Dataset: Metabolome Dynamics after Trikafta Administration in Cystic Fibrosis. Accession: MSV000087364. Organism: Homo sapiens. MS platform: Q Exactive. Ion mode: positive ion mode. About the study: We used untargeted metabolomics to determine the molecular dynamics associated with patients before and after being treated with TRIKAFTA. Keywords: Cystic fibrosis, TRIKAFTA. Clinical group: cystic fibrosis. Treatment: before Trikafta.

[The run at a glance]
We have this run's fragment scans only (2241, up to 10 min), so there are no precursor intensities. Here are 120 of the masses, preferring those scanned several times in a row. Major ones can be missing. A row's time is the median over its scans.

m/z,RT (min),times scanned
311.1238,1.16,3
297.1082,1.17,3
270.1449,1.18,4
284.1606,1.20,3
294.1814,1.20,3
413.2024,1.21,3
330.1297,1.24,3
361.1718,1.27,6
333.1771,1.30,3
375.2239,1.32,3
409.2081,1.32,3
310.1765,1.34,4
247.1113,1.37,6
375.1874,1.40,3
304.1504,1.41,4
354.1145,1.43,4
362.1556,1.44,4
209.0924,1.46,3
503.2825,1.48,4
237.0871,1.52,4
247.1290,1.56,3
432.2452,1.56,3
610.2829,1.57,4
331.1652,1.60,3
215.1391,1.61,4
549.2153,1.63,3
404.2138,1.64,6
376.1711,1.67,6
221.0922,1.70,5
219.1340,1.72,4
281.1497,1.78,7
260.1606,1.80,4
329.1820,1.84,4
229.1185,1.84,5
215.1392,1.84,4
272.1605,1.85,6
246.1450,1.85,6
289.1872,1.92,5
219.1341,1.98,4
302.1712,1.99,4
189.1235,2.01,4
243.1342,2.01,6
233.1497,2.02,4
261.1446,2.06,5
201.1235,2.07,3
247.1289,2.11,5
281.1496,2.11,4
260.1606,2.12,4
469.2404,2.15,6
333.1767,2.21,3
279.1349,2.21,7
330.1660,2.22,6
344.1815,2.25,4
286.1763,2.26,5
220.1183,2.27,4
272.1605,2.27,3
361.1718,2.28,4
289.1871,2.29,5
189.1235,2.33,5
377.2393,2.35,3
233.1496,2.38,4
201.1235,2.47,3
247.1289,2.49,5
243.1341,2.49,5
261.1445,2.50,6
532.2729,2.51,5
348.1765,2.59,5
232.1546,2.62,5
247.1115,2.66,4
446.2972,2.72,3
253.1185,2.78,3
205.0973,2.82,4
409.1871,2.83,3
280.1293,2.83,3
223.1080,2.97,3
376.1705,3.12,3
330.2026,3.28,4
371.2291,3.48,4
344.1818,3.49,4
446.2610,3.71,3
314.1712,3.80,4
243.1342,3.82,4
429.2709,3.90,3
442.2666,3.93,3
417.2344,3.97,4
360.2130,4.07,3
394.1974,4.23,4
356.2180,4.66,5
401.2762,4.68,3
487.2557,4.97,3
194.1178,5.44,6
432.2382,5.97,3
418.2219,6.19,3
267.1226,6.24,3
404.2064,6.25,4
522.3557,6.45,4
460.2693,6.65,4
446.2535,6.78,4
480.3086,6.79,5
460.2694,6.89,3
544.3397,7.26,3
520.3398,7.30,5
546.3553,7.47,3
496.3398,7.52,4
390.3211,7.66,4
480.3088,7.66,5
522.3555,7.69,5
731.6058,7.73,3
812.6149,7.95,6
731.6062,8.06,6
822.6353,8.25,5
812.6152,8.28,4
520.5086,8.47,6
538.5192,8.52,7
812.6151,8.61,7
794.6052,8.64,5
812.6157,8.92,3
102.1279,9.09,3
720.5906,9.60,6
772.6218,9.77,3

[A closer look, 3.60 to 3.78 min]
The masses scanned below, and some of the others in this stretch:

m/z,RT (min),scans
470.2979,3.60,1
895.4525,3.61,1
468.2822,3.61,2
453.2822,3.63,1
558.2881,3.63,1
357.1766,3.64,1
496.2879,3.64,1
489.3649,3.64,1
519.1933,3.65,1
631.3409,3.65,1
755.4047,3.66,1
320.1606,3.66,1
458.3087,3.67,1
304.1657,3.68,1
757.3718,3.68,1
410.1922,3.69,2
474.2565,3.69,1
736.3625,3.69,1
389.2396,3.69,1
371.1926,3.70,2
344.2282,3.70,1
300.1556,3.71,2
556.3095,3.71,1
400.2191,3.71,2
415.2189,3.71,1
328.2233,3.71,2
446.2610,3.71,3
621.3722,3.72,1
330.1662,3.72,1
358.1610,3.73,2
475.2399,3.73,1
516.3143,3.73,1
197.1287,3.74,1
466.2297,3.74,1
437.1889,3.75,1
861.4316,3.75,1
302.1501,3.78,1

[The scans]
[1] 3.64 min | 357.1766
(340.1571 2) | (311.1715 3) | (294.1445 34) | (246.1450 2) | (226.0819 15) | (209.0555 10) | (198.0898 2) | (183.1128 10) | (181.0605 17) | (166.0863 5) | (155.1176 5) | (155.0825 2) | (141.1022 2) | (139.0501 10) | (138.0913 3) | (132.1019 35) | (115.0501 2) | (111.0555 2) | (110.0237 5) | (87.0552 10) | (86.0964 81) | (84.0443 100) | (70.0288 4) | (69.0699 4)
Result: C15H25N4O6+; most likely C15H24N4O6 as [M+H]+. No structure assigned. (p = 0.99).
Peaks: 69.0699 C5H9+ | 70.0288 C3H4NO+ | 84.0443 C4H6NO+ | 86.0964 C5H12N+ | 87.0552 C3H7N2O+ | 110.0237 C5H4NO2+ | 132.1019 C6H14NO2+ | 139.0501 C6H7N2O2+ | 155.1176 C8H15N2O+ | 166.0863 C9H12NO2+ | 181.0605 C8H9N2O3+ | 183.1128 C9H15N2O2+ | 209.0555 C9H9N2O4+ | 226.0819 C9H12N3O4+ | 294.1445 C14H20N3O4+

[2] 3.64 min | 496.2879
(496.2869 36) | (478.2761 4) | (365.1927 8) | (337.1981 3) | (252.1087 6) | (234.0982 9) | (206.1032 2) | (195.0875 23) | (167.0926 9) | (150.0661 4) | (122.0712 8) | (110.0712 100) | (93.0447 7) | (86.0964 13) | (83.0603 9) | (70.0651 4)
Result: C22H38N7O6+; most likely C22H37N7O6 as [M+H]+. No structure assigned. (p = 0.99).
Peaks: 70.0651 C4H8N+ | 83.0603 C4H7N2+ | 86.0964 C5H12N+ | 93.0447 C5H5N2+ | 110.0712 C5H8N3+ | 122.0712 C6H8N3+ | 150.0661 C7H8N3O+ | 167.0926 C7H11N4O+ | 195.0875 C8H11N4O2+ | 252.1087 C10H14N5O3+ | 365.1927 C16H25N6O4+ | 496.2869 C22H38N7O6+ (precursor)

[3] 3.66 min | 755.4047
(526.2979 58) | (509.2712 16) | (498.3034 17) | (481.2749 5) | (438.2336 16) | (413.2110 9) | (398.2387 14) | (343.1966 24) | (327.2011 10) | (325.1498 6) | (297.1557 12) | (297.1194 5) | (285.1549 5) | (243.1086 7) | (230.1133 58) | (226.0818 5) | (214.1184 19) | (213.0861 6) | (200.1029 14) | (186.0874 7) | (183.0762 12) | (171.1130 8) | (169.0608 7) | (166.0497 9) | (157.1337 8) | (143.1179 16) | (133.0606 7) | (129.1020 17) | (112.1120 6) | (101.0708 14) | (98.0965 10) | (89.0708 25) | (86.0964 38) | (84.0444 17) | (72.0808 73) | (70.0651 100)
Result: C32H55N10O11+; most likely C32H54N10O11 as [M+H]+. No structure assigned. (p = 0.94).
Peaks: 70.0651 C4H8N+ | 72.0808 C4H10N+ | 84.0444 C4H6NO+ | 86.0964 C5H12N+ | 89.0708 C3H9N2O+ | 98.0965 C6H12N+ | 101.0708 C4H9N2O+ | 112.1120 C7H14N+ | 129.1020 C6H13N2O+ | 133.0606 C4H9N2O3+ | 143.1179 C7H15N2O+ | 157.1337 C8H17N2O+ | 166.0497 C8H8NO3+ | 169.0608 C7H9N2O3+ | 171.1130 C8H15N2O2+ | 183.0762 C8H11N2O3+ | 186.0874 C7H12N3O3+ | 200.1029 C8H14N3O3+ | 213.0861 C9H13N2O4+ | 214.1184 C9H16N3O3+ | 226.0818 C9H12N3O4+ | 230.1133 C9H16N3O4+ | 243.1086 C9H15N4O4+

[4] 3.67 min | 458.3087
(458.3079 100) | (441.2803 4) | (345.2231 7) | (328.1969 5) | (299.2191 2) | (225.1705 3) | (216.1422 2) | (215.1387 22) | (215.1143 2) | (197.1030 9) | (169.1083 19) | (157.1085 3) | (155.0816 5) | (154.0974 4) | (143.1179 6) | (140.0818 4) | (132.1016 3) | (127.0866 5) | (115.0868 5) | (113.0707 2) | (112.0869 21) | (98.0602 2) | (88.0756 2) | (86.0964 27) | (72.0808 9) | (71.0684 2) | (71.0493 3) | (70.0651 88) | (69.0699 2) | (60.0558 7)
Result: C20H40N7O5+; most likely C20H39N7O5 as [M+H]+. No structure assigned. (p = 0.94).
Peaks: 70.0651 C4H8N+ | 72.0808 C4H10N+ | 86.0964 C5H12N+ | 112.0869 C5H10N3+ | 115.0868 C5H11N2O+ | 127.0866 C6H11N2O+ | 140.0818 C6H10N3O+ | 143.1179 C7H15N2O+ | 154.0974 C7H12N3O+ | 155.0816 C7H11N2O2+ | 169.1083 C7H13N4O+ | 197.1030 C8H13N4O2+ | 215.1387 C10H19N2O3+ | 328.1969 C14H26N5O4+ | 345.2231 C14H29N6O4+ | 441.2803 C20H37N6O5+ | 458.3079 C20H40N7O5+ (precursor)

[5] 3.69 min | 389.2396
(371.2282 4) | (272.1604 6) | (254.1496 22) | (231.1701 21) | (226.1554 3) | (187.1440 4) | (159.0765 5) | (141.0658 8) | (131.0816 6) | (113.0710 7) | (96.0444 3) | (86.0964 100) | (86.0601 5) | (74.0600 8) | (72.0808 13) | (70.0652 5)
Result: C17H33N4O6+; most likely C17H32N4O6 as [M+H]+. No structure assigned. (p = 1.00). Class: Polypeptides.
Peaks: 70.0652 C4H8N+ | 72.0808 C4H10N+ | 74.0600 C3H8NO+ | 86.0601 C4H8NO+ | 86.0964 C5H12N+ | 113.0710 C5H9N2O+ | 131.0816 C5H11N2O2+ | 141.0658 C6H9N2O2+ | 159.0765 C6H11N2O3+ | 231.1701 C11H23N2O3+ | 254.1496 C12H20N3O3+ | 272.1604 C12H22N3O4+ | 371.2282 C17H31N4O5+
Ranked candidates for C17H32N4O6 [M+H]+: CC(C)CC(NC(=O)C(NC(=O)CN)C(C)O)C(=O)NC(C(=O)O)C(C)C (in silico) 0.16 | other 0.84

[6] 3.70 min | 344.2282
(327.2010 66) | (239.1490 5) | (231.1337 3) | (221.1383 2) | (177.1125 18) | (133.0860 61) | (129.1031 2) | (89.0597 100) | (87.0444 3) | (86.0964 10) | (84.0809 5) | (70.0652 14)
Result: C14H30O8, seen as [M+NH4]+; assigned to heptaethylene glycol, OCCOCCOCCOCCOCCOCCOCCO. (p = 0.94).
Peaks: 89.0597 C4H9O2+ (piece *CCOCCO) | 133.0860 C6H13O3+ (piece *CCOCCOCCO) | 177.1125 C8H17O4+ (piece *CCOCCOCCOCCO) | 239.1490 C10H23O6+ (piece *OCCOCCOCCOCCOCCO) | 327.2010 C14H31O8+
Ranked candidates for C14H30O8 [M+NH4]+: heptaethylene glycol, OCCOCCOCCOCCOCCOCCOCCO 0.94 | other 0.06

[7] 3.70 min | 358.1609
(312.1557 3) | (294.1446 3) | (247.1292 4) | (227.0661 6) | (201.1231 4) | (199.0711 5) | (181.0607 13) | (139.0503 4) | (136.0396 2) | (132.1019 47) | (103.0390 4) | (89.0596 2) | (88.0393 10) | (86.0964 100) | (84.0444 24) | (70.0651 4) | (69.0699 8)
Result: C15H24N3O7+; most likely C15H23N3O7 as [M+H]+. No structure assigned. (p = 0.92).
Peaks: 69.0699 C5H9+ | 70.0651 C4H8N+ | 84.0444 C4H6NO+ | 86.0964 C5H12N+ | 88.0393 C3H6NO2+ | 132.1019 C6H14NO2+ | 139.0503 C6H7N2O2+ | 181.0607 C8H9N2O3+ | 199.0711 C8H11N2O4+ | 227.0661 C9H11N2O5+ | 247.1292 C10H19N2O5+
Ranked candidates for C15H23N3O7 [M+H]+: CCC(C)C(NC(=O)C(CC(=O)O)NC(=O)C1CCC(=O)N1)C(=O)O (in silico) 0.14 | other 0.86

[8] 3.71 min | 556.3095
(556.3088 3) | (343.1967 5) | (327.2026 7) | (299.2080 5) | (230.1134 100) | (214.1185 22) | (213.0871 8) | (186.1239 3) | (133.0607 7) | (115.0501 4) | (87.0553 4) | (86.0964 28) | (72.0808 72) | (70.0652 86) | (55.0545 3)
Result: C24H42N7O8+; most likely C24H41N7O8 as [M+H]+. No structure assigned. (p = 0.99). Class: Polypeptides.
Peaks: 70.0652 C4H8N+ | 72.0808 C4H10N+ | 86.0964 C5H12N+ | 133.0607 C4H9N2O3+ | 213.0871 C9H13N2O4+ | 214.1185 C9H16N3O3+ | 230.1134 C9H16N3O4+ | 299.2080 C14H27N4O3+ | 343.1967 C15H27N4O5+ | 556.3088 C24H42N7O8+ (precursor)

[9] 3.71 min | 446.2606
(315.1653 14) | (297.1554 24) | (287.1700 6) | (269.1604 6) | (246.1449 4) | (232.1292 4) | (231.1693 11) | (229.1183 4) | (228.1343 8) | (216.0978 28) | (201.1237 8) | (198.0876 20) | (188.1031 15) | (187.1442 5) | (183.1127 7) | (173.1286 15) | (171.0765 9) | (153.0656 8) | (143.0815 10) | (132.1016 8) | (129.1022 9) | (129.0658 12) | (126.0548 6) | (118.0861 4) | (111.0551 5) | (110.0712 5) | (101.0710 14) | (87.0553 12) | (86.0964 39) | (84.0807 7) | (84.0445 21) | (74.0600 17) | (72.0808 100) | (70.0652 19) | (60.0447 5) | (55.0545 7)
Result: C19H36N5O7+; most likely C19H35N5O7 as [M+H]+. No structure assigned. (p = 0.98).
Peaks: 55.0545 C4H7+ | 60.0447 C2H6NO+ | 70.0652 C4H8N+ | 72.0808 C4H10N+ | 74.0600 C3H8NO+ | 84.0445 C4H6NO+ | 84.0807 C5H10N+ | 86.0964 C5H12N+ | 87.0553 C3H7N2O+ | 101.0710 C4H9N2O+ | 110.0712 C5H8N3+ | 111.0551 C5H7N2O+ | 118.0861 C5H12NO2+ | 126.0548 C6H8NO2+ | 129.0658 C5H9N2O2+ | 129.1022 C6H13N2O+ | 132.1016 C6H14NO2+ | 143.0815 C6H11N2O2+ | 153.0656 C7H9N2O2+ | 171.0765 C7H11N2O3+ | 173.1286 C8H17N2O2+ | 183.1127 C9H15N2O2+ | 187.1442 C9H19N2O2+ | 188.1031 C7H14N3O3+ | 198.0876 C8H12N3O3+ | 201.1237 C9H17N2O3+ | 216.0978 C8H14N3O4+ | 228.1343 C10H18N3O3+ | 229.1183 C10H17N2O4+ | 232.1292 C9H18N3O4+ | 246.1449 C10H20N3O4+ | 297.1554 C13H21N4O4+ | 315.1653 C13H23N4O5+
Ranked candidates for C19H35N5O7 [M+H]+: CC(C)CC(NC(=O)C(NC(=O)C(NC(=O)C(N)CC(N)=O)C(C)O)C(C)C)C(=O)O (in silico) 0.17 | CCC(C)C(NC(=O)C(NC(=O)C(NC(=O)C(N)CC(N)=O)C(C)O)C(C)C)C(=O)O (in silico) 0.04 | other 0.79

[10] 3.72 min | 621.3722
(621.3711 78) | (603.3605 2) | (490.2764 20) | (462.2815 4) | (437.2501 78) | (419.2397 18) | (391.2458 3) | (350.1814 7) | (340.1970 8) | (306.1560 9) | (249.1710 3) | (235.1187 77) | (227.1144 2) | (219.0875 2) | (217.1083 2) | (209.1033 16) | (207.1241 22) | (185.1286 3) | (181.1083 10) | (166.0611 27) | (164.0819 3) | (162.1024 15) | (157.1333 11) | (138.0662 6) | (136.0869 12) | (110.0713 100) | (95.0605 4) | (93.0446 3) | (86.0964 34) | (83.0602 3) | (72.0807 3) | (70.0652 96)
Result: C29H49N8O7+; most likely C29H48N8O7 as [M+H]+. No structure assigned. (p = 0.98).
Peaks: 70.0652 C4H8N+ | 86.0964 C5H12N+ | 110.0713 C5H8N3+ | 136.0869 C7H10N3+ | 138.0662 C6H8N3O+ | 157.1333 C8H17N2O+ | 162.1024 C9H12N3+ | 166.0611 C7H8N3O2+ | 181.1083 C8H13N4O+ | 207.1241 C10H15N4O+ | 209.1033 C9H13N4O2+ | 235.1187 C11H15N4O2+ | 340.1970 C15H26N5O4+ | 350.1814 C16H24N5O4+ | 419.2397 C20H31N6O4+ | 437.2501 C20H33N6O5+ | 462.2815 C22H36N7O4+ | 490.2764 C23H36N7O5+ | 621.3711 C29H49N8O7+ (precursor)

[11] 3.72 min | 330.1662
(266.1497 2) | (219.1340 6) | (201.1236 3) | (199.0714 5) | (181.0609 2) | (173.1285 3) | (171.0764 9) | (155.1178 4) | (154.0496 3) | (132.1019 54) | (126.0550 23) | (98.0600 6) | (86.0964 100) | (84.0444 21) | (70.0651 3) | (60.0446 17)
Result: C14H24N3O6+; most likely C14H23N3O6 as [M+H]+. No structure assigned. (p = 0.77).
Peaks: 60.0446 C2H6NO+ | 84.0444 C4H6NO+ | 86.0964 C5H12N+ | 98.0600 C5H8NO+ | 126.0550 C6H8NO2+ | 132.1019 C6H14NO2+ | 171.0764 C7H11N2O3+ | 199.0714 C8H11N2O4+ | 219.1340 C9H19N2O4+
Ranked candidates for C14H23N3O6 [M+H]+: CC(C)CC(NC(=O)C(CO)NC(=O)C1CCC(=O)N1)C(=O)O (in silico) 0.07 | CCC(C)C(NC(=O)C(CO)NC(=O)C1CCC(=O)N1)C(=O)O (in silico) 0.07 | other 0.86

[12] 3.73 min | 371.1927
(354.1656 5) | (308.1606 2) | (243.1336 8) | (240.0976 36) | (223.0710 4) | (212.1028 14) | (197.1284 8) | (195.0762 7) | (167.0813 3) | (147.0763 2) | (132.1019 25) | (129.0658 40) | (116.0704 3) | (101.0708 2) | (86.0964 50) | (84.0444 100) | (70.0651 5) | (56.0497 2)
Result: C16H27N4O6+; most likely C16H26N4O6 as [M+H]+. No structure assigned. (p = 0.82).
Peaks: 70.0651 C4H8N+ | 84.0444 C4H6NO+ | 86.0964 C5H12N+ | 129.0658 C5H9N2O2+ | 132.1019 C6H14NO2+ | 195.0762 C9H11N2O3+ | 197.1284 C10H17N2O2+ | 212.1028 C9H14N3O3+ | 240.0976 C10H14N3O4+ | 243.1336 C11H19N2O4+ | 354.1656 C16H24N3O6+
Ranked candidates for C16H26N4O6 [M+H]+: CC(C)CC(NC(=O)C(CCC(N)=O)NC(=O)C1CCC(=O)N1)C(=O)O (in silico) 0.09 | CCC(C)C(NC(=O)C(CCC(N)=O)NC(=O)C1CCC(=O)N1)C(=O)O (in silico) 0.03 | other 0.88

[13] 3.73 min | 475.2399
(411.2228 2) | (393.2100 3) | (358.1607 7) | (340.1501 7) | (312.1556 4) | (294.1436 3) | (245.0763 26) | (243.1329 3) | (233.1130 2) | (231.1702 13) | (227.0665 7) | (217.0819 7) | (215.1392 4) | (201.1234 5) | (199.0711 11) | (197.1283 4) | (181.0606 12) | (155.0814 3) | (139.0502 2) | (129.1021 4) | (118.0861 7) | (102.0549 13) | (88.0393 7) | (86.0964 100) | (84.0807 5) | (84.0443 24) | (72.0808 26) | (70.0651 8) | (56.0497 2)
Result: C20H35N4O9+; most likely C20H34N4O9 as [M+H]+. No structure assigned. (p = 0.99).
Peaks: 70.0651 C4H8N+ | 72.0808 C4H10N+ | 84.0443 C4H6NO+ | 84.0807 C5H10N+ | 86.0964 C5H12N+ | 88.0393 C3H6NO2+ | 102.0549 C4H8NO2+ | 118.0861 C5H12NO2+ | 129.1021 C6H13N2O+ | 181.0606 C8H9N2O3+ | 199.0711 C8H11N2O4+ | 201.1234 C9H17N2O3+ | 217.0819 C8H13N2O5+ | 227.0665 C9H11N2O5+ | 231.1702 C11H23N2O3+ | 245.0763 C9H13N2O6+ | 312.1556 C14H22N3O5+ | 340.1501 C15H22N3O6+ | 358.1607 C15H24N3O7+

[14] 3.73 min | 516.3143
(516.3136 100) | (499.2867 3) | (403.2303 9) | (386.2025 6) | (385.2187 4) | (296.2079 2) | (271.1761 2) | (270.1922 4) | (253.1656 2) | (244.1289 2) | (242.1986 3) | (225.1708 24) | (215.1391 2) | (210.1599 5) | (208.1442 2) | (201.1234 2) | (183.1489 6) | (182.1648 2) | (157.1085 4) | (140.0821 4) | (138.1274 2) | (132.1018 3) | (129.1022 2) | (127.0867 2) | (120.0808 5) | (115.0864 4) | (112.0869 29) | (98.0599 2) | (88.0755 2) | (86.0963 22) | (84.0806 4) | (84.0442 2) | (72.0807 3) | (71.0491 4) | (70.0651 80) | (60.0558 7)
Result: C22H42N7O7+; most likely C22H41N7O7 as [M+H]+. No structure assigned. (p = 0.95).
Peaks: 70.0651 C4H8N+ | 71.0491 C4H7O+ | 84.0806 C5H10N+ | 86.0963 C5H12N+ | 112.0869 C5H10N3+ | 115.0864 C5H11N2O+ | 120.0808 C8H10N+ | 140.0821 C6H10N3O+ | 157.1085 C6H13N4O+ | 183.1489 C10H19N2O+ | 210.1599 C11H20N3O+ | 225.1708 C11H21N4O+ | 270.1922 C12H24N5O2+ | 385.2187 C16H29N6O5+ | 386.2025 C16H28N5O6+ | 403.2303 C16H31N6O6+ | 516.3136 C22H42N7O7+ (precursor)

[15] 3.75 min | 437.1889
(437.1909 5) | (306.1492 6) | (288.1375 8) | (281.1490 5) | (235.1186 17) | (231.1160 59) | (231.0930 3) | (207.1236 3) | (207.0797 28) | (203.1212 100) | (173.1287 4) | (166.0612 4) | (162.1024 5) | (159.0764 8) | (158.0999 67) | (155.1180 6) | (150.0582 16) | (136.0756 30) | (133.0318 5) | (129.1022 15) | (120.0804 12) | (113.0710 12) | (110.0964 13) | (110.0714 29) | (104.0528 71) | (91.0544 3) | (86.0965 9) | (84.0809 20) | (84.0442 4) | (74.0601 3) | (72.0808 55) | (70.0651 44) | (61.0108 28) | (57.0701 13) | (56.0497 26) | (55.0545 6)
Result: C17H33N4O5S2+; most likely C17H32N4O5S2 as [M+H]+. No structure assigned. (p = 1.00).
Peaks: 55.0545 C4H7+ | 56.0497 C3H6N+ | 57.0701 C4H9+ | 61.0108 C2H5S+ | 70.0651 C4H8N+ | 72.0808 C4H10N+ | 84.0442 C4H6NO+ | 84.0809 C5H10N+ | 86.0965 C5H12N+ | 104.0528 C4H10NS+ | 110.0714 C5H8N3+ | 110.0964 C7H12N+ | 113.0710 C5H9N2O+ | 120.0804 C8H10N+ | 129.1022 C6H13N2O+ | 133.0318 C5H9O2S+ | 136.0756 C8H10NO+ | 150.0582 C5H12NO2S+ | 155.1180 C8H15N2O+ | 158.0999 C8H16NS+ | 159.0764 C6H11N2O3+ | 162.1024 C9H12N3+ | 203.1212 C9H19N2OS+ | 231.1160 C10H19N2O2S+ | 281.1490 C14H21N2O4+ | 288.1375 C12H22N3O3S+ | 437.1909 C17H33N4O5S2+ (precursor)
Ranked candidates for C17H32N4O5S2 [M+H]+: CSCCC(N)C(=O)NC(C(=O)NCC(=O)NC(CCSC)C(=O)O)C(C)C (in silico) 0.23 | other 0.77

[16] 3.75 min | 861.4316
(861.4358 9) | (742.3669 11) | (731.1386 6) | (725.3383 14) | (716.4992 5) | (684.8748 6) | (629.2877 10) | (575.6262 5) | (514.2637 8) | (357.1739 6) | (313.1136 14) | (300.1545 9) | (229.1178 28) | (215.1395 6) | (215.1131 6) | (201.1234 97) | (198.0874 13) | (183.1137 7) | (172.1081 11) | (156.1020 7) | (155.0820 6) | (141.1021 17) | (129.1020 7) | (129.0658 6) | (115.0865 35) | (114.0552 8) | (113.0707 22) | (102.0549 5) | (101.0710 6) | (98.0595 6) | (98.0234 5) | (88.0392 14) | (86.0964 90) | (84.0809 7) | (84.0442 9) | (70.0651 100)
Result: Small ions: 172.1081 C7H14N3O2+, 156.1020 C8H14NO2+, 155.0820 C7H11N2O2+, 141.1021 C7H13N2O+, 129.1020 C6H13N2O+, 129.0658 C5H9N2O2+, 115.0865 C5H11N2O+, 114.0552 C5H8NO2+, 113.0707 C5H9N2O+, 102.0549 C4H8NO2+, 101.0710 C4H9N2O+, 98.0234 C4H4NO2+, 88.0392 C3H6NO2+, 86.0964 C5H12N+, 84.0809 C5H10N+, 84.0442 C4H6NO+, 70.0651 C4H8N+. Possible markers: 86.0964 (leucine or isoleucine immonium), 70.0651 (proline immonium).

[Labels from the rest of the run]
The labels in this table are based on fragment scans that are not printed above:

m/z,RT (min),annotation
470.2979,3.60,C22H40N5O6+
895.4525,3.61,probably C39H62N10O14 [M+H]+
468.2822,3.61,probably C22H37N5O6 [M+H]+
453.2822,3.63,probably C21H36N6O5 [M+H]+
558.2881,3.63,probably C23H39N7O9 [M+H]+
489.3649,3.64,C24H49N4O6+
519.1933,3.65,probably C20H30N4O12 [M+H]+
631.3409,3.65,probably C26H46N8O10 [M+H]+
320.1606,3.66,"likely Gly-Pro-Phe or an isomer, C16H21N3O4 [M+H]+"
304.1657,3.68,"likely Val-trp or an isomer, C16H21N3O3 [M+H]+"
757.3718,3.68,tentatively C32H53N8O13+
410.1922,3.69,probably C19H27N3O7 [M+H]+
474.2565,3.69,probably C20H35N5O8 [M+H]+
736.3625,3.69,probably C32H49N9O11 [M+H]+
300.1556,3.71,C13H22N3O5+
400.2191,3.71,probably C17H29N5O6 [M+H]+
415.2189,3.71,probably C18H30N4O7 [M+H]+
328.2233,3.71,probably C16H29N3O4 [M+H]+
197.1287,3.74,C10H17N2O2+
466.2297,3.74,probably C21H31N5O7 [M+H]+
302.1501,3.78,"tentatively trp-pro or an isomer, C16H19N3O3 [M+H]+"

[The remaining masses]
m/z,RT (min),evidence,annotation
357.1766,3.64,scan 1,probably C15H24N4O6 [M+H]+
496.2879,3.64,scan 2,probably C22H37N7O6 [M+H]+
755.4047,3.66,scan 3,probably C32H54N10O11 [M+H]+
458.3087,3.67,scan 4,probably C20H39N7O5 [M+H]+
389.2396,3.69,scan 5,probably C17H32N4O6 [M+H]+
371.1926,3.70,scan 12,probably C16H26N4O6 [M+H]+
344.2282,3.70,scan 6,"heptaethylene glycol, C14H30O8 [M+NH4]+, usually a lab contaminant"
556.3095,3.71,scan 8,probably C24H41N7O8 [M+H]+
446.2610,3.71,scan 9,probably C19H35N5O7 [M+H]+
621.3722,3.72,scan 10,probably C29H48N8O7 [M+H]+
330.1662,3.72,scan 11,probably C14H23N3O6 [M+H]+
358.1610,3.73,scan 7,probably C15H23N3O7 [M+H]+
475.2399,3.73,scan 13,probably C20H34N4O9 [M+H]+
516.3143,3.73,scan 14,probably C22H41N7O7 [M+H]+
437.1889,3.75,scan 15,probably C17H32N4O5S2 [M+H]+
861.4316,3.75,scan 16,unlabelled